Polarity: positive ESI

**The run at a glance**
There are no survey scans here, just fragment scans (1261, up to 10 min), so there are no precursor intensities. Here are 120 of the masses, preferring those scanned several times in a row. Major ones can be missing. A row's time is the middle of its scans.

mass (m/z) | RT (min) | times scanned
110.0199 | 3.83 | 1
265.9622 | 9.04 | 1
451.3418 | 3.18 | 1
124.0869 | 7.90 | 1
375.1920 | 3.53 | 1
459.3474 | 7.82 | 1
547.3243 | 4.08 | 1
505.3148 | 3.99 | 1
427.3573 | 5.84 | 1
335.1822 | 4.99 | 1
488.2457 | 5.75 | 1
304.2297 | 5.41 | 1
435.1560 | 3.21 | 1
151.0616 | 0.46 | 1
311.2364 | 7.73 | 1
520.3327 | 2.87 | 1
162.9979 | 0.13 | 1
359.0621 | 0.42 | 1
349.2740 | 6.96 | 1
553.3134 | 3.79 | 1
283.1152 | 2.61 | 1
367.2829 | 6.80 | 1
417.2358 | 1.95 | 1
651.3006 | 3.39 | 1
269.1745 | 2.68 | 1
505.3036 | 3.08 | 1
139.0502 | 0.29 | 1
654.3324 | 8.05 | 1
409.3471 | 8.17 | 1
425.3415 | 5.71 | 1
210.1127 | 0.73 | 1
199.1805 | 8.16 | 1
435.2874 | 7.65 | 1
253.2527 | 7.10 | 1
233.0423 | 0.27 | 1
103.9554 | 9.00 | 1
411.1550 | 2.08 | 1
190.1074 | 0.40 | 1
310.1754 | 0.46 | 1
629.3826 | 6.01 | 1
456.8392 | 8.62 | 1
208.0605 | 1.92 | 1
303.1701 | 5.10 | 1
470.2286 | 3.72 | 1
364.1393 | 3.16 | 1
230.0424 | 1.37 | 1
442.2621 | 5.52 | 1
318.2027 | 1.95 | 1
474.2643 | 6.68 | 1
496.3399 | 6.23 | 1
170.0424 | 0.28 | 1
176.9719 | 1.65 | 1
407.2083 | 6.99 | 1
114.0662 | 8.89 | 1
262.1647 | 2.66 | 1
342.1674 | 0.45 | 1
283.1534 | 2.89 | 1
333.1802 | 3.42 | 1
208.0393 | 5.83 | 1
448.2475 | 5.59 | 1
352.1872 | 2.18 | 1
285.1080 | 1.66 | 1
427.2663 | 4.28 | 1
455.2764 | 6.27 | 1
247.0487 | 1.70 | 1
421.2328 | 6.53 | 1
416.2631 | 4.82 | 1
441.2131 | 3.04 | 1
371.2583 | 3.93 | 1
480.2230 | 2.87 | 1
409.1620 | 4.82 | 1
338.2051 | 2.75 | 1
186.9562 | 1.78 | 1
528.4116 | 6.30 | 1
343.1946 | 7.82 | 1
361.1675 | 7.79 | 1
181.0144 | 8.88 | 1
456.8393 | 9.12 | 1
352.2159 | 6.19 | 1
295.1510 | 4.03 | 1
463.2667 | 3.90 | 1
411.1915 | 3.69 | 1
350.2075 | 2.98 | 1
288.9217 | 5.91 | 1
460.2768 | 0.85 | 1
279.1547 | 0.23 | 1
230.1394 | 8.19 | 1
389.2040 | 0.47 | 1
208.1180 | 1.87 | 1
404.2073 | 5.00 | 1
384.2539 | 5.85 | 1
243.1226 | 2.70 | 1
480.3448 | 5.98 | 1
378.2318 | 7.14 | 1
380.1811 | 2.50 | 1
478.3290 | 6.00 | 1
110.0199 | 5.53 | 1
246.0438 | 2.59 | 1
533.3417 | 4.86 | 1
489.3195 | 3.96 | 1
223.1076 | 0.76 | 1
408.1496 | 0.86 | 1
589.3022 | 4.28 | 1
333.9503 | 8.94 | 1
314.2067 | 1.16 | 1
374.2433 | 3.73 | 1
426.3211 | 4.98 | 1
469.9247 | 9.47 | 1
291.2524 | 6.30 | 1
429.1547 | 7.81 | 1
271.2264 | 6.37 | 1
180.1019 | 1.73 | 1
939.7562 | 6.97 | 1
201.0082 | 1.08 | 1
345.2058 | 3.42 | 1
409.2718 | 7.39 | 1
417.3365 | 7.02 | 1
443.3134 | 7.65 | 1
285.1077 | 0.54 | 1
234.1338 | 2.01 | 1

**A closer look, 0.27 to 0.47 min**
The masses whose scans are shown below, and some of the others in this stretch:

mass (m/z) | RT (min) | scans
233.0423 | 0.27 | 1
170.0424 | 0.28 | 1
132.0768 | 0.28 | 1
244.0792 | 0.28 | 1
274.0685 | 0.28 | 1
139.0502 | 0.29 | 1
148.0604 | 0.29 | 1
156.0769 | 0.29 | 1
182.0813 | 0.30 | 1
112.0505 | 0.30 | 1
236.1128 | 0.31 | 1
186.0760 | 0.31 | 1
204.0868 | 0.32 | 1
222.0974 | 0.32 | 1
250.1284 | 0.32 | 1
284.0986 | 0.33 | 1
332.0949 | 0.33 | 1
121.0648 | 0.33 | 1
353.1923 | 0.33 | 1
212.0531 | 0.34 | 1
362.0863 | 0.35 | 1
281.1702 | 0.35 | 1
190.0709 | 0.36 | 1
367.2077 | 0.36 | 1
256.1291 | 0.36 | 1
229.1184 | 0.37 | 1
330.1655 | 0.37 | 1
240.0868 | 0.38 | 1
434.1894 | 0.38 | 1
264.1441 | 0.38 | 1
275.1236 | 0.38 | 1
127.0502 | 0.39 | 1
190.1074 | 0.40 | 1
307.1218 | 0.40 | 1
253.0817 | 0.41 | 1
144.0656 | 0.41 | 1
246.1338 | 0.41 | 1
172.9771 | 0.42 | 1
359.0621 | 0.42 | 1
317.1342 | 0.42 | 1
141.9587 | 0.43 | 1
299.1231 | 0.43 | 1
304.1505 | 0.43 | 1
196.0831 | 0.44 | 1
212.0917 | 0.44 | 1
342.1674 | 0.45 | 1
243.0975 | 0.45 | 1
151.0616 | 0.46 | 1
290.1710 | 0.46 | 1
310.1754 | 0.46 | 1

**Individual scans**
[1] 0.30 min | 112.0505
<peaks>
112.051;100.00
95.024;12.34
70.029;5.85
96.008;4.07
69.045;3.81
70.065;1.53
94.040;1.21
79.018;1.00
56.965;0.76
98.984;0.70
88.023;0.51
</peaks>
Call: C4H6N3O+; most likely C4H5N3O as [M+H]+. No structure assigned.
Chance of each structure for C4H5N3O [M+H]+:
- 38% Cytosine, N=c1ccnc(O)[nH]1
- 17% Isocytosine, Nc1nc(=O)cc[nH]1
- 6% 1,3-dihydro-1,3,5-triazepin-2-one, O=C1NC=CN=CN1
- 39% not listed
Peak assignments:
- 112.051 = precursor
- 95.024 = C4H3N2O+ loss of NH3
- 94.040 = C4H4N3+ loss of H2O
- 70.029 = C3H4NO+ loss of CH2N2
- 69.045 = C3H5N2+ loss of HNCO

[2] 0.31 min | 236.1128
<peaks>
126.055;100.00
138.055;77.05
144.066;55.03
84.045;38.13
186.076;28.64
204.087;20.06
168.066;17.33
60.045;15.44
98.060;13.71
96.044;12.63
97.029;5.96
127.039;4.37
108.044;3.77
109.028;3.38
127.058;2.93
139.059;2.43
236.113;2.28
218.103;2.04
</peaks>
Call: Likely Methyl 2-acetamido-2-deoxy-glucopyranoside, COC1OC(CO)C(O)C(O)C1NC(C)=O or a close isomer (C9H17NO6, [M+H]+). Likely class: Organooxygen compounds.
Chance of each structure for C9H17NO6 [M+H]+:
- 30% Methyl 2-acetamido-2-deoxy-glucopyranoside, COC1OC(CO)C(O)C(O)C1NC(C)=O
- 4% COC1OC(CO)C(O)C(NC(C)=O)C1O
- 3% COC1OC(C(O)CO)C(O)C1NC(C)=O
- 63% not listed
Peak assignments:
- 236.113 = precursor
- 204.087 = C8H14NO5+ loss of CH4O
- 186.076 = C8H12NO4+
- 168.066 = C8H10NO3+
- 144.066 = C6H10NO3+ loss of C3H8O3
- 138.055 = C7H8NO2+
- 127.039 = C6H7O3+
- 126.055 = C6H8NO2+
- 98.060 = C5H8NO+
- 97.029 = C5H5O2+
- 96.044 = C5H6NO+
- 84.045 = C4H6NO+
- 60.045 = C2H6NO+

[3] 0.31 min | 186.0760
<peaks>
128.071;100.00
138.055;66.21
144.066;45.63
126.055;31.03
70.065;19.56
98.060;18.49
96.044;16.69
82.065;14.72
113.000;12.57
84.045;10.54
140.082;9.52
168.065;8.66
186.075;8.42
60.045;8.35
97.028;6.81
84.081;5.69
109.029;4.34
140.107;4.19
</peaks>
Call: The ion is C8H12NO4+. Possibly formed in the source.
Peak assignments:
- 186.075 = precursor
- 168.065 = C8H10NO3+ loss of H2O
- 144.066 = C6H10NO3+ loss of C2H2O
- 138.055 = C7H8NO2+ loss of CH4O2
- 128.071 = C6H10NO2+ loss of C2H2O2
- 126.055 = C6H8NO2+ loss of C2H4O2
- 109.029 = C6H5O2+ loss of C2H7NO2
- 98.060 = C5H8NO+ loss of C3H4O3
- 97.028 = C5H5O2+ loss of C3H7NO2
- 96.044 = C5H6NO+ loss of C3H6O3
- 84.081 = C5H10N+
- 84.045 = C4H6NO+
- 82.065 = C5H8N+
- 70.065 = C4H8N+
- 60.045 = C2H6NO+

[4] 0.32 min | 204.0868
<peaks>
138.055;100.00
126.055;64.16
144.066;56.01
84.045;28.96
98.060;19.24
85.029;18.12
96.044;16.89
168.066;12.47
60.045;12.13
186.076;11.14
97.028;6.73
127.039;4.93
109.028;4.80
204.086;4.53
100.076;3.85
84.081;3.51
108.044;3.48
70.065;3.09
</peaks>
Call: The ion is C8H14NO5+. Possibly formed in the source.
Peak assignments:
- 204.086 = precursor
- 186.076 = C8H12NO4+ loss of H2O
- 168.066 = C8H10NO3+ loss of 2 H2O
- 144.066 = C6H10NO3+ loss of C2H4O2
- 138.055 = C7H8NO2+
- 127.039 = C6H7O3+ loss of C2H7NO2
- 126.055 = C6H8NO2+ loss of C2H6O3
- 109.028 = C6H5O2+
- 98.060 = C5H8NO+
- 97.028 = C5H5O2+
- 96.044 = C5H6NO+
- 85.029 = C4H5O2+
- 84.045 = C4H6NO+
- 60.045 = C2H6NO+

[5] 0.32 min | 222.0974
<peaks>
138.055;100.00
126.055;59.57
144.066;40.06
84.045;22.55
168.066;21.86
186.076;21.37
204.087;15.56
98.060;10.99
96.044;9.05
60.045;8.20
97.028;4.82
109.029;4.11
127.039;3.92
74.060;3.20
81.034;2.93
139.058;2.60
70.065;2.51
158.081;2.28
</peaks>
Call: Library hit: N-acetylglucosamine; C8H15NO6; [M+H]+; CC(=O)NC1C(O)OC(CO)C(O)C1O. Could also be N-Acetyl-D-Mannosamine (CC(O)=NC(C=O)C(O)C(O)C(O)CO).
Peak assignments:
- 204.087 = C8H14NO5+ loss of H2O
- 186.076 = C8H12NO4+ loss of 2 H2O
- 168.066 = C8H10NO3+ loss of 3 H2O
- 144.066 = C6H10NO3+ loss of C2H6O3
- 138.055 = C7H8NO2+
- 127.039 = C6H7O3+
- 126.055 = C6H8NO2+
- 109.029 = C6H5O2+
- 98.060 = C5H8NO+
- 97.028 = C5H5O2+
- 96.044 = C5H6NO+
- 84.045 = C4H6NO+
- 81.034 = C5H5O+
- 60.045 = C2H6NO+

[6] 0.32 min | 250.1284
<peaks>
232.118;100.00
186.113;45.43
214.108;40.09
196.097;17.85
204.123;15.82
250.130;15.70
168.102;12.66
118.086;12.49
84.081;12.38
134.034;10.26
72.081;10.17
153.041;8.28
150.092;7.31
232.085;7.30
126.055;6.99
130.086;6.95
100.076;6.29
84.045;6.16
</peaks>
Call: C10H20NO6+; most likely C10H19NO6 as [M+H]+. No structure assigned.
Chance of each structure for C10H19NO6 [M+H]+:
- 12% CC(C)C(NCC1(O)OCC(O)C1O)C(=O)O (in silico)
- 8% CC(C)C(NCC(=O)C(O)C(O)CO)C(=O)O
- 80% not listed
Peak assignments:
- 250.130 = precursor
- 232.118 = C10H18NO5+ loss of H2O
- 214.108 = C10H16NO4+ loss of 2 H2O
- 204.123 = C9H18NO4+ loss of CH2O2
- 196.097 = C10H14NO3+ loss of 3 H2O
- 186.113 = C9H16NO3+ loss of CH2O2 + H2O
- 168.102 = C9H14NO2+
- 150.092 = C9H12NO+
- 130.086 = C6H12NO2+
- 126.055 = C6H8NO2+
- 118.086 = C5H12NO2+
- 100.076 = C5H10NO+
- 84.081 = C5H10N+
- 84.045 = C4H6NO+
- 72.081 = C4H10N+

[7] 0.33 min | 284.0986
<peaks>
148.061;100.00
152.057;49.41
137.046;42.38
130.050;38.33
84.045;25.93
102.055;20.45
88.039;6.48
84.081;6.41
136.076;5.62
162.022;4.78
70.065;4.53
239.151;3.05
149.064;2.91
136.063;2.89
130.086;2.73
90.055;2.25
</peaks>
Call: C10H14N5O5+; most likely C10H13N5O5 as [M+H]+. No structure assigned. A better scan would help confirm this.
Chance of each structure for C10H13N5O5 [M+H]+:
- 10% Crotonoside, Nc1nc(O)nc2c1ncn2C1OC(CO)C(O)C1O
- 4% Guanosine, Nc1nc2c(ncn2C2OC(CO)C(O)C2O)c(=O)[nH]1
- 4% 7-beta-Ribofuranosylguanine, Nc1nc2ncn(C3OC(CO)C(O)C3O)c2c(=O)[nH]1
- 82% not listed
Peak assignments:
- 152.057 = C5H6N5O+
- 148.061 = C5H10NO4+
- 137.046 = C5H5N4O+
- 136.076 = C8H10NO+
- 130.050 = C5H8NO3+
- 102.055 = C4H8NO2+
- 88.039 = C3H6NO2+
- 84.081 = C5H10N+
- 84.045 = C4H6NO+
- 70.065 = C4H8N+

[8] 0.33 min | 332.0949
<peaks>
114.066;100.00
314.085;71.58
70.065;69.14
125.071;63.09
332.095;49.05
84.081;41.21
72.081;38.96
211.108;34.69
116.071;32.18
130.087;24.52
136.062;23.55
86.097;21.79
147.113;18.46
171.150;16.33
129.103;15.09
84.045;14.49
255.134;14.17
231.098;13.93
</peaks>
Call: The ion is C11H19NNaO9+. A better scan would help confirm this.

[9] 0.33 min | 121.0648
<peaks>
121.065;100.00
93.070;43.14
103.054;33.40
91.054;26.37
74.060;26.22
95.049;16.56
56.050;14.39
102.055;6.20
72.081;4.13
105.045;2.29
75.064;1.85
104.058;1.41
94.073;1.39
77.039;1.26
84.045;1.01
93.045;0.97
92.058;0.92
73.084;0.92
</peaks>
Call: The ion is C8H9O+.
Peak assignments:
- 121.065 = precursor
- 103.054 = C8H7+ loss of H2O
- 95.049 = C6H7O+ loss of C2H2
- 93.070 = C7H9+ loss of CO
- 91.054 = C7H7+ loss of CH2O

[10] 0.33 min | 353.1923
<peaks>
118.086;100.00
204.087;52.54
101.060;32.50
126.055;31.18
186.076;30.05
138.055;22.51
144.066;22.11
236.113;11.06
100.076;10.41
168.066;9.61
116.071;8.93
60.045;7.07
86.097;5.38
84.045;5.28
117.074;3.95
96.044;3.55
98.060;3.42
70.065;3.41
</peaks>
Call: Fragments with one fitting formula: 144.066 C6H10NO3+, 138.055 C7H8NO2+, 126.055 C6H8NO2+, 118.086 C5H12NO2+, 116.071 C5H10NO2+, 101.060 C5H9O2+, 100.076 C5H10NO+, 86.097 C5H12N+, 84.045 C4H6NO+, 60.045 C2H6NO+. Ranked ion formulas (unconfirmed): C14H29N2O8+ 0.40; C15H33N2O3S2+ 0.09.

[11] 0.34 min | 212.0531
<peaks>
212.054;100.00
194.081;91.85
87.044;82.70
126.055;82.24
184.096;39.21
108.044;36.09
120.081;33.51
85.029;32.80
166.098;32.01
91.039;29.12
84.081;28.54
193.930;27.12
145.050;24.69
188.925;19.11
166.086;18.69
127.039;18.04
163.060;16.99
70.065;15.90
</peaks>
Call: The ion is C7H11NNaO5+. This ion alone may not settle the call.
Peak assignments:
- 212.054 = precursor
- 163.060 = C6H11O5+ loss of CNNa
- 145.050 = C6H9O4+ loss of CH2NNaO
- 127.039 = C6H7O3+ loss of CH4NNaO2
- 126.055 = C6H8NO2+ loss of CH3NaO3
- 108.044 = C6H6NO+
- 91.039 = C3H7O3+
- 87.044 = C4H7O2+
- 85.029 = C4H5O2+
- 84.081 = C5H10N+
- 70.065 = C4H8N+

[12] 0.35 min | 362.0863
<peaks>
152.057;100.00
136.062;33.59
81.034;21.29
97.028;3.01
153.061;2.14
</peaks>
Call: C11H17N5O7P+; most likely C11H16N5O7P as [M+H]+. No structure assigned.
Chance of each structure for C11H16N5O7P [M+H]+:
- 17% COP(=O)(O)OCC1OC(n2cnc3c(=O)[nH]c(N)nc32)CC1O
- 6% COC1CC(n2cnc3c(=O)[nH]c(N)nc32)OC1COP(=O)(O)O
- 77% not listed
Peak assignments:
- 152.057 = C5H6N5O+
- 136.062 = C5H6N5+
- 81.034 = C5H5O+

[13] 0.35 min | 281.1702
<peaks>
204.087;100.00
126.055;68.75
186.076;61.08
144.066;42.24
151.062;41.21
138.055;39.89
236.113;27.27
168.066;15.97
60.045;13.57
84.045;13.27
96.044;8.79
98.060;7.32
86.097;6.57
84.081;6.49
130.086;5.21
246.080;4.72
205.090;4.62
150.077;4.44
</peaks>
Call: Ion formula probably C11H25N2O6+.
Chance of each structure for C11H21NO6 [M+NH4]+:
- 23% CC(=O)NC1C(OC(C)C)OC(CO)C(O)C1O
- 9% CCCOC1OC(CO)C(O)C(O)C1NC(C)=O
- 68% not listed
Peak assignments:
- 236.113 = C9H18NO6+ loss of C2H7N
- 204.087 = C8H14NO5+
- 186.076 = C8H12NO4+
- 168.066 = C8H10NO3+
- 144.066 = C6H10NO3+
- 138.055 = C7H8NO2+
- 130.086 = C6H12NO2+
- 126.055 = C6H8NO2+
- 98.060 = C5H8NO+
- 96.044 = C5H6NO+
- 86.097 = C5H12N+
- 84.081 = C5H10N+
- 84.045 = C4H6NO+
- 60.045 = C2H6NO+

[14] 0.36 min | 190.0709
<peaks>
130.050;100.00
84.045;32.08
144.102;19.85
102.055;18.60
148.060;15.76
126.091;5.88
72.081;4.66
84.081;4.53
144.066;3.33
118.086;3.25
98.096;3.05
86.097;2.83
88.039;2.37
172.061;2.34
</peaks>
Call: [M+H]+ of N-acetyl-dl-glutamic acid (C7H11NO5); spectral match. CC(=O)NC(CCC(=O)O)C(=O)O.
Peak assignments:
- 172.061 = C7H10NO4+ loss of H2O
- 148.060 = C5H10NO4+ loss of C2H2O
- 144.066 = C6H10NO3+ loss of CH2O2
- 130.050 = C5H8NO3+ from *CC(NC(C)=O)C(=O)O
- 118.086 = C5H12NO2+ loss of C2O3
- 102.055 = C4H8NO2+ loss of C3H4O3
- 88.039 = C3H6NO2+
- 84.081 = C5H10N+
- 84.045 = C4H6NO+
- 72.081 = C4H10N+

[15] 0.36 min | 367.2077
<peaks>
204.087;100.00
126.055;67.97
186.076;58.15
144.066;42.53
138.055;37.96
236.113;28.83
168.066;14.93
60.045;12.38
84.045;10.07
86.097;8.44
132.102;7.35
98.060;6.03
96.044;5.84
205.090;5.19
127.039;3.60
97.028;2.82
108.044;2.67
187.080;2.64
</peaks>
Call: Fragments with one fitting formula: 144.066 C6H10NO3+, 138.055 C7H8NO2+, 132.102 C6H14NO2+, 126.055 C6H8NO2+, 98.060 C5H8NO+, 96.044 C5H6NO+, 86.097 C5H12N+, 84.045 C4H6NO+, 60.045 C2H6NO+. Ranked ion formulas (unconfirmed): C15H31N2O8+ 0.29.

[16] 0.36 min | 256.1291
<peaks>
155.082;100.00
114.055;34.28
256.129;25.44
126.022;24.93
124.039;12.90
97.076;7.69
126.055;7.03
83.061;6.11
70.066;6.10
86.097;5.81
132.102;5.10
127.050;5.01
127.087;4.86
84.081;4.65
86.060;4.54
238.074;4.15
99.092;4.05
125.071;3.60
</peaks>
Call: The ion is C11H18N3O4+. Likely class: Carboxylic acids and derivatives.
Peak assignments:
- 256.129 = precursor
- 155.082 = C7H11N2O2+
- 132.102 = C6H14NO2+
- 127.087 = C6H11N2O+
- 127.050 = C5H7N2O2+
- 126.055 = C6H8NO2+
- 124.039 = C6H6NO2+
- 114.055 = C5H8NO2+
- 99.092 = C5H11N2+
- 97.076 = C5H9N2+
- 86.097 = C5H12N+
- 86.060 = C4H8NO+
- 84.081 = C5H10N+
- 83.061 = C4H7N2+
- 70.066 = C4H8N+

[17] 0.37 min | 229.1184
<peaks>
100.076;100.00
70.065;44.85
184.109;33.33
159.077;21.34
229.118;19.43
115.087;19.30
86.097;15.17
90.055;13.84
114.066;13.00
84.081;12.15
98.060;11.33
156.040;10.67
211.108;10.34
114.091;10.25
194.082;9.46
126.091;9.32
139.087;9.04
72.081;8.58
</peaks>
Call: The ion is C10H17N2O4+.
Peak assignments:
- 229.118 = precursor
- 211.108 = C10H15N2O3+ loss of H2O
- 194.082 = C10H12NO3+ loss of H2O + NH3
- 159.077 = C6H11N2O3+ loss of C4H6O
- 139.087 = C7H11N2O+ loss of C3H6O3
- 126.091 = C7H12NO+
- 115.087 = C5H11N2O+
- 114.091 = C6H12NO+
- 100.076 = C5H10NO+
- 98.060 = C5H8NO+
- 90.055 = C3H8NO2+
- 86.097 = C5H12N+
- 84.081 = C5H10N+
- 72.081 = C4H10N+
- 70.065 = C4H8N+

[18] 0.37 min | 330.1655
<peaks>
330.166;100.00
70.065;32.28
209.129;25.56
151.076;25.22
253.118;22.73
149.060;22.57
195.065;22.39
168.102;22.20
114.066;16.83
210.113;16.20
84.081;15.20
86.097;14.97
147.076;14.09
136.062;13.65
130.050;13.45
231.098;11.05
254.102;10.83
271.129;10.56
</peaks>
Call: Ion formula probably C14H24N3O6+. This ion alone may not settle the call.
Peak assignments:
- 330.166 = precursor
- 271.129 = C12H19N2O5+ loss of C2H5NO
- 254.102 = C12H16NO5+ loss of C2H8N2O
- 253.118 = C12H17N2O4+ loss of C2H7NO2
- 231.098 = C9H15N2O5+ loss of C5H9NO
- 210.113 = C11H16NO3+
- 209.129 = C11H17N2O2+
- 195.065 = C10H11O4+
- 168.102 = C9H14NO2+
- 151.076 = C9H11O2+
- 149.060 = C9H9O2+
- 147.076 = C5H11N2O3+
- 130.050 = C5H8NO3+
- 114.066 = C4H8N3O+
- 86.097 = C5H12N+
- 84.081 = C5H10N+
- 70.065 = C4H8N+

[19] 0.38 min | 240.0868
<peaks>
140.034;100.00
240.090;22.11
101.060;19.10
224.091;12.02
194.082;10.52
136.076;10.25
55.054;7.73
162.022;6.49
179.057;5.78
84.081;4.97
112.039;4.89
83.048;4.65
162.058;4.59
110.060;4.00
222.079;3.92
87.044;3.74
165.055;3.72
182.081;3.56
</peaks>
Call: C11H14NO5+; most likely C11H13NO5 as [M+H]+. No structure assigned.
Peak assignments:
- 194.082 = C10H12NO3+ loss of CH2O2
- 140.034 = C6H6NO3+
- 136.076 = C8H10NO+
- 112.039 = C5H6NO2+
- 110.060 = C6H8NO+
- 101.060 = C5H9O2+
- 84.081 = C5H10N+
- 83.048 = C5H7O+
- 55.054 = C4H7+

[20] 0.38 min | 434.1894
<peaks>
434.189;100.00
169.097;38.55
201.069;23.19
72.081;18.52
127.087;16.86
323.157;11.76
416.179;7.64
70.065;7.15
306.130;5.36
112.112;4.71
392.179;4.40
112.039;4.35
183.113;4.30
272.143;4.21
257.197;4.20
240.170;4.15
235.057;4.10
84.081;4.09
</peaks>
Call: C17H32N5O4S2+; most likely C17H31N5O4S2 as [M+H]+. No structure assigned. Likely class: Carboxylic acids and derivatives.
Peak assignments:
- 434.189 = precursor
- 416.179 = C17H30N5O3S2+ loss of H2O
- 392.179 = C15H30N5O3S2+ loss of C2H2O
- 323.157 = C12H27N4O2S2+
- 306.130 = C12H24N3O2S2+
- 272.143 = C12H22N3O2S+
- 257.197 = C12H25N4O2+
- 240.170 = C12H22N3O2+
- 183.113 = C9H15N2O2+
- 169.097 = C8H13N2O2+
- 127.087 = C6H11N2O+
- 112.112 = C7H14N+
- 112.039 = C5H6NO2+
- 84.081 = C5H10N+
- 72.081 = C4H10N+
- 70.065 = C4H8N+

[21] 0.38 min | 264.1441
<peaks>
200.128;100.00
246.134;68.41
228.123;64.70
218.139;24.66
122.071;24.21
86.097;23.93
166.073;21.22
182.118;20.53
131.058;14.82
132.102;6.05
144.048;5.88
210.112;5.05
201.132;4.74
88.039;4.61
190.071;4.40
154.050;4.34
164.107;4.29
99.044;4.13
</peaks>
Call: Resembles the [M+H]+ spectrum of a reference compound (CC(C)CC(NC(C=O)C(O)C(O)C(O)CO)C(=O)O, m/z 294.1547); the precursor differs by -CH2O. (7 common, 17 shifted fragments) Ion C11H22NO6+, neutral C11H21NO6. The formula is firmer than the structure.
Peak assignments:
- 246.134 = C11H20NO5+ loss of H2O
- 228.123 = C11H18NO4+ loss of 2 H2O
- 218.139 = C10H20NO4+ loss of CH2O2
- 210.112 = C11H16NO3+ loss of 3 H2O
- 200.128 = C10H18NO3+ loss of CH2O2 + H2O
- 190.071 = C7H12NO5+ loss of C4H10O
- 182.118 = C10H16NO2+
- 164.107 = C10H14NO+
- 132.102 = C6H14NO2+
- 99.044 = C5H7O2+
- 88.039 = C3H6NO2+
- 86.097 = C5H12N+

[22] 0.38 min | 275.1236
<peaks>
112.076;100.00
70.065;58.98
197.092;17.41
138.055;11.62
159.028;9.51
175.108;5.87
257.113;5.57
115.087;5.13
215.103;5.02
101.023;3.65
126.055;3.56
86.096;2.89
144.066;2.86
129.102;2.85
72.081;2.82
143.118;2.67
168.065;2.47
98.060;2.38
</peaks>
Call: C11H19N2O6+; most likely C11H18N2O6 as [M+H]+. No structure assigned. Likely class: Carboxylic acids and derivatives.
Chance of each structure for C11H18N2O6 [M+H]+:
- 9% CC(=O)NCCCC(NC(=O)CCC(=O)O)C(=O)O (in silico)
- 6% CC(=O)NC(CCCNC(=O)CCC(=O)O)C(=O)O (in silico)
- 85% not listed
Peak assignments:
- 257.113 = C11H17N2O5+ loss of H2O
- 215.103 = C9H15N2O4+ loss of C2H4O2
- 197.092 = C9H13N2O3+ loss of C2H6O3
- 175.108 = C7H15N2O3+
- 159.028 = C6H7O5+
- 138.055 = C7H8NO2+
- 115.087 = C5H11N2O+
- 112.076 = C6H10NO+
- 70.065 = C4H8N+

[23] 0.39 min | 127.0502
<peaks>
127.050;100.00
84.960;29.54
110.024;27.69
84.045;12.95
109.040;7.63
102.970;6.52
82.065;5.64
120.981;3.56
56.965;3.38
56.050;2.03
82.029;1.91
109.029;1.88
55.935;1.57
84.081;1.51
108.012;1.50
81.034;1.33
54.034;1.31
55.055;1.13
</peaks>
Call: Likely Thymine, Cc1cnc(O)nc1O (C5H6N2O2, [M+H]+).

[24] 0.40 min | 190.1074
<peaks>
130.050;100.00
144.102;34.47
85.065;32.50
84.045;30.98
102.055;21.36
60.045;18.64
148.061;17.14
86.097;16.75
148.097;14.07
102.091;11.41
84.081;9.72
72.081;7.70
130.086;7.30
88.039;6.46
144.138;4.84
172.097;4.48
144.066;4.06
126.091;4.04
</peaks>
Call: The ion is C8H16NO4+.
Peak assignments:
- 172.097 = C8H14NO3+ loss of H2O
- 148.097 = C6H14NO3+ loss of C2H2O
- 148.061 = C5H10NO4+ loss of C3H6
- 144.102 = C7H14NO2+ loss of CH2O2
- 144.066 = C6H10NO3+ loss of C2H6O
- 130.086 = C6H12NO2+ loss of C2H4O2
- 130.050 = C5H8NO3+ loss of C3H8O
- 126.091 = C7H12NO+ loss of CH2O2 + H2O
- 102.091 = C5H12NO+ loss of C3H4O3
- 102.055 = C4H8NO2+ loss of C4H8O2
- 88.039 = C3H6NO2+
- 86.097 = C5H12N+
- 85.065 = C5H9O+
- 84.081 = C5H10N+
- 84.045 = C4H6NO+
- 72.081 = C4H10N+
- 60.045 = C2H6NO+

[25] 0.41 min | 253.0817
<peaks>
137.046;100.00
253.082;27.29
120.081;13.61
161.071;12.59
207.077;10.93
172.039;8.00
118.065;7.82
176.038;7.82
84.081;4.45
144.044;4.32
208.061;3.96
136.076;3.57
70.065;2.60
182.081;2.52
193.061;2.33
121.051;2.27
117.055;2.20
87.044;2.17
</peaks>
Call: Ion formula probably C11H13N2O5+.

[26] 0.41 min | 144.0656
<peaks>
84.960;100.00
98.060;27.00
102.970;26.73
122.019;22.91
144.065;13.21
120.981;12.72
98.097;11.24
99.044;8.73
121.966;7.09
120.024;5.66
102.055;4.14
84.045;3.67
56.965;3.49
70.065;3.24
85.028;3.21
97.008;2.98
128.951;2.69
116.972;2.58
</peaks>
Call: The ion is C6H10NO3+. A better scan would help confirm this. Some main peaks are unassigned, so the spectrum may be mixed.

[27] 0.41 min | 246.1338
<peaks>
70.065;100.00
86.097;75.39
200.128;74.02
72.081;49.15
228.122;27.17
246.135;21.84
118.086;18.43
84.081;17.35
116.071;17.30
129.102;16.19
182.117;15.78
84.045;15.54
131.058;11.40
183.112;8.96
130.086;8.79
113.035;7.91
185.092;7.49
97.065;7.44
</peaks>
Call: Elutes with scan 21, and together they fit one molecule, C11H21NO6, as [M+H]+ there and [M+H-H2O]+ here. That would make the ion C11H20NO5+.
Peak assignments:
- 246.135 = precursor
- 200.128 = C10H18NO3+ loss of CH2O2
- 182.117 = C10H16NO2+ loss of CH2O2 + H2O
- 130.086 = C6H12NO2+
- 118.086 = C5H12NO2+
- 116.071 = C5H10NO2+
- 97.065 = C6H9O+
- 86.097 = C5H12N+
- 84.081 = C5H10N+
- 84.045 = C4H6NO+
- 72.081 = C4H10N+
- 70.065 = C4H8N+

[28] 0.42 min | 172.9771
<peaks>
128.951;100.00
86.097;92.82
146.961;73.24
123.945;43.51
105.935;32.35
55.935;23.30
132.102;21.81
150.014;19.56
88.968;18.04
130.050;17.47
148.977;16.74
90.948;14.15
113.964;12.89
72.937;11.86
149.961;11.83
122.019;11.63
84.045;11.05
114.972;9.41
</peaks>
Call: Reads as inorganic or metal-containing ion.

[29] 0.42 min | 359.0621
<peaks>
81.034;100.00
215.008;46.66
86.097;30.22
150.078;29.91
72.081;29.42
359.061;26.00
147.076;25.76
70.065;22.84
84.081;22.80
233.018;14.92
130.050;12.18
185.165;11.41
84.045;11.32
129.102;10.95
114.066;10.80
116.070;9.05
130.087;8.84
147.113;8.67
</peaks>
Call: Tentatively COP(=O)(O)OCC1OC(n2cc(C)c(=O)[nH]c2=O)CC1O or a related isomer (C11H17N2O8P, [M+Na]+).
Chance of each structure for C11H17N2O8P [M+Na]+:
- 21% COP(=O)(O)OCC1OC(n2cc(C)c(=O)[nH]c2=O)CC1O
- 8% Cc1cn(C2CC(O)C(COCP(=O)(O)O)O2)c(=O)[nH]c1=O
- 4% Cc1cn(C2CC(O)C(C)(OCP(=O)(O)O)O2)c(=O)[nH]c1=O
- 67% not listed
Peak assignments:
- 359.061 = precursor
- 147.113 = C6H15N2O2+
- 147.076 = C5H11N2O3+
- 130.087 = C6H12NO2+
- 130.050 = C5H8NO3+
- 129.102 = C6H13N2O+
- 116.070 = C5H10NO2+
- 86.097 = C5H12N+
- 84.081 = C5H10N+
- 84.045 = C4H6NO+
- 81.034 = C5H5O+
- 72.081 = C4H10N+
- 70.065 = C4H8N+

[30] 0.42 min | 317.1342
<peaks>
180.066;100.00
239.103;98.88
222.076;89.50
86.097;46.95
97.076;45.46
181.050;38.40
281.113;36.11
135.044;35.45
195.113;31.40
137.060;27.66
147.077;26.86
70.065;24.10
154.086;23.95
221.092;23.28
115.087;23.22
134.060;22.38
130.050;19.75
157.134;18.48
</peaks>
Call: C13H21N2O7+; most likely C13H20N2O7 as [M+H]+. No structure assigned.
Chance of each structure:
- 13% 5,7-Di-N-acetyl-legionaminic acid, CC(=O)NC(C(C)O)C1OC(O)(C(=O)O)CC(O)C1NC(C)=O as [M+H-H2O]+
- 10% CC(=O)NC(C(C)O)C1OC(C(=O)O)=CC(O)C1NC(C)=O as [M+H]+ (in silico)
- 77% not listed
Peak assignments:
- 281.113 = C13H17N2O5+ loss of 2 H2O
- 239.103 = C11H15N2O4+ loss of C2H6O3
- 222.076 = C11H12NO4+
- 221.092 = C11H13N2O3+
- 195.113 = C10H15N2O2+
- 181.050 = C9H9O4+
- 180.066 = C9H10NO3+
- 157.134 = C8H17N2O+
- 154.086 = C8H12NO2+
- 147.077 = C5H11N2O3+
- 137.060 = C8H9O2+
- 135.044 = C8H7O2+
- 134.060 = C8H8NO+
- 130.050 = C5H8NO3+
- 115.087 = C5H11N2O+
- 97.076 = C5H9N2+
- 86.097 = C5H12N+
- 70.065 = C4H8N+

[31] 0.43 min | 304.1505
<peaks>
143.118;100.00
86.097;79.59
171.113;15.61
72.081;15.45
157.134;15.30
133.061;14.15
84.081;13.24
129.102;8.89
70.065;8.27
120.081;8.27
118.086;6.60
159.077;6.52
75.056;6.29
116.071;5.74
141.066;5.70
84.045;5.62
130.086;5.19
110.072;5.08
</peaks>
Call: C12H22N3O6+; most likely C12H21N3O6 as [M+H]+. No structure assigned.
Chance of each structure for C12H21N3O6 [M+H]+:
- 9% Gly-Ile-Asp, CCC(C)C(NC(=O)CN)C(=O)NC(CC(=O)O)C(=O)O
- 4% Gly-Leu-Asp, CC(C)CC(NC(=O)CN)C(=O)NC(CC(=O)O)C(=O)O
- 87% not listed
Peak assignments:
- 171.113 = C8H15N2O2+
- 159.077 = C6H11N2O3+
- 157.134 = C8H17N2O+
- 143.118 = C7H15N2O+
- 141.066 = C6H9N2O2+
- 133.061 = C4H9N2O3+
- 130.086 = C6H12NO2+
- 129.102 = C6H13N2O+
- 120.081 = C8H10N+
- 118.086 = C5H12NO2+
- 116.071 = C5H10NO2+
- 110.072 = C5H8N3+
- 86.097 = C5H12N+
- 84.081 = C5H10N+
- 84.045 = C4H6NO+
- 75.056 = C2H7N2O+
- 72.081 = C4H10N+
- 70.065 = C4H8N+

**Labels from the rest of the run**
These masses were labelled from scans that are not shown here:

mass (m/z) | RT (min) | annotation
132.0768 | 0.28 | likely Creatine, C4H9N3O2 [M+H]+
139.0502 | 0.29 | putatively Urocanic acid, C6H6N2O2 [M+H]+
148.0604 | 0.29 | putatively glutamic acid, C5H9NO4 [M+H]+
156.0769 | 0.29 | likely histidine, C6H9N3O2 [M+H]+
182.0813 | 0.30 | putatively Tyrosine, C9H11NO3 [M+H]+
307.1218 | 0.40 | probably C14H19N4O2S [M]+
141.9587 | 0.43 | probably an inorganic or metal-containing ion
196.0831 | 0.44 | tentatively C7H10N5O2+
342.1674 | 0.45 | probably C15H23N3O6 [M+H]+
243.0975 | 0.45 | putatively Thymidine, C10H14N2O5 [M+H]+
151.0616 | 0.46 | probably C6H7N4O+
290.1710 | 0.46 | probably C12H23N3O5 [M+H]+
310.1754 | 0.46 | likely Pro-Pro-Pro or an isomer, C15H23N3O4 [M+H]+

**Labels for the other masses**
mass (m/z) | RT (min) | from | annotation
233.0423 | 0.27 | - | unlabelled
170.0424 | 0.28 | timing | probably [M+Na]+ of the molecule that gives 148.0604 (putatively glutamic acid)
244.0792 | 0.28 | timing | probably [M+Na]+ of the molecule that gives 222.0974 (putatively N-acetylglucosamine or an isomer)
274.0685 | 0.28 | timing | probably [M+K]+ of the molecule that gives 236.1128 (likely Methyl 2-acetamido-2-deoxy-glucopyranoside or an isomer)
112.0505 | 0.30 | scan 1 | probably C4H5N3O [M+H]+
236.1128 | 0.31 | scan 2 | likely Methyl 2-acetamido-2-deoxy-glucopyranoside or an isomer, C9H17NO6 [M+H]+
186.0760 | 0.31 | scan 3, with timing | probably [M+H-2H2O]+ of the molecule that gives 222.0974 (putatively N-acetylglucosamine or an isomer)
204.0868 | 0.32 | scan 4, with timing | probably [M+H-H2O]+ of the molecule that gives 222.0974 (putatively N-acetylglucosamine or an isomer)
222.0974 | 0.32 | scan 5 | putatively N-acetylglucosamine or an isomer, C8H15NO6 [M+H]+
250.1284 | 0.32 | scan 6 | probably C10H19NO6 [M+H]+
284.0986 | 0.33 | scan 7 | probably C10H13N5O5 [M+H]+
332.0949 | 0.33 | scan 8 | probably C11H19NNaO9+
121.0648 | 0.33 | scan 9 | C8H9O+
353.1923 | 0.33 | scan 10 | unlabelled
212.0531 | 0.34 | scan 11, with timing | probably [M+Na]+ of the molecule that gives 190.0709 (putatively N-acetyl-dl-glutamic acid)
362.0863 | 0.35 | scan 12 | probably C11H16N5O7P [M+H]+
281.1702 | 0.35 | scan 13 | tentatively C11H25N2O6+
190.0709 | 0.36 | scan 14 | putatively N-acetyl-dl-glutamic acid, C7H11NO5 [M+H]+
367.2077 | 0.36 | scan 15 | unlabelled
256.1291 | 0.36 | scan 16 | C11H18N3O4+
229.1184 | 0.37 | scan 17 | C10H17N2O4+
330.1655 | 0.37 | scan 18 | tentatively C14H24N3O6+
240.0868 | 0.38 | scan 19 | probably C11H13NO5 [M+H]+
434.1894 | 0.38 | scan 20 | probably C17H31N5O4S2 [M+H]+
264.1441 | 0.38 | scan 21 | probably C11H21NO6 [M+H]+
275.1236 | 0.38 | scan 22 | probably C11H18N2O6 [M+H]+
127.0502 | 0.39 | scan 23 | likely Thymine, C5H6N2O2 [M+H]+
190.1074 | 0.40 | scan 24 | C8H16NO4+
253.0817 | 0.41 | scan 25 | tentatively C11H13N2O5+
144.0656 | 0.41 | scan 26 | probably C6H10NO3+ (the spectrum may be mixed)
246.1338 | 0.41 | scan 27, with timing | probably [M+H-H2O]+ of the molecule that gives 264.1441 (C11H21NO6)
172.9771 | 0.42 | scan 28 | probably an inorganic or metal-containing ion
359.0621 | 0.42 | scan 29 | tentatively COP(=O)(O)OCC1OC(n2cc(C)c(=O)[nH]c2=O)CC1O or an isomer, C11H17N2O8P [M+Na]+
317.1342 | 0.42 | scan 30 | probably C13H20N2O7 [M+H]+
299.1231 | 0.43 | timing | probably [M+H-H2O]+ of the molecule that gives 317.1342 (C13H20N2O7)
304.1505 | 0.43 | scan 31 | probably C12H21N3O6 [M+H]+
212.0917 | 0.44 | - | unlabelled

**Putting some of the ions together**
- At 0.29 min, 2 masses probably come from one molecule, putatively glutamic acid (C5H9NO4): 148.0604 [M+H]+ and 170.0424 [M+Na]+.
- At 0.31 min, 2 masses probably come from one molecule, likely Methyl 2-acetamido-2-deoxy-glucopyranoside or an isomer (C9H17NO6): 236.1128 [M+H]+ and 274.0685 [M+K]+.
- At 0.32 min, 4 masses probably come from one molecule, putatively N-acetylglucosamine or an isomer (C8H15NO6): 222.0974 [M+H]+, 244.0792 [M+Na]+, 204.0868 [M+H-H2O]+ and 186.0760 [M+H-2H2O]+.
- At 0.36 min, 2 masses probably come from one molecule, putatively N-acetyl-dl-glutamic acid (C7H11NO5): 190.0709 [M+H]+ and 212.0531 [M+Na]+.
- At 0.38 min, 2 masses probably come from one molecule, C11H21NO6: 264.1441 [M+H]+ and 246.1338 [M+H-H2O]+.
- At 0.42 min, 2 masses probably come from one molecule, C13H20N2O7: 317.1342 [M+H]+ and 299.1231 [M+H-H2O]+.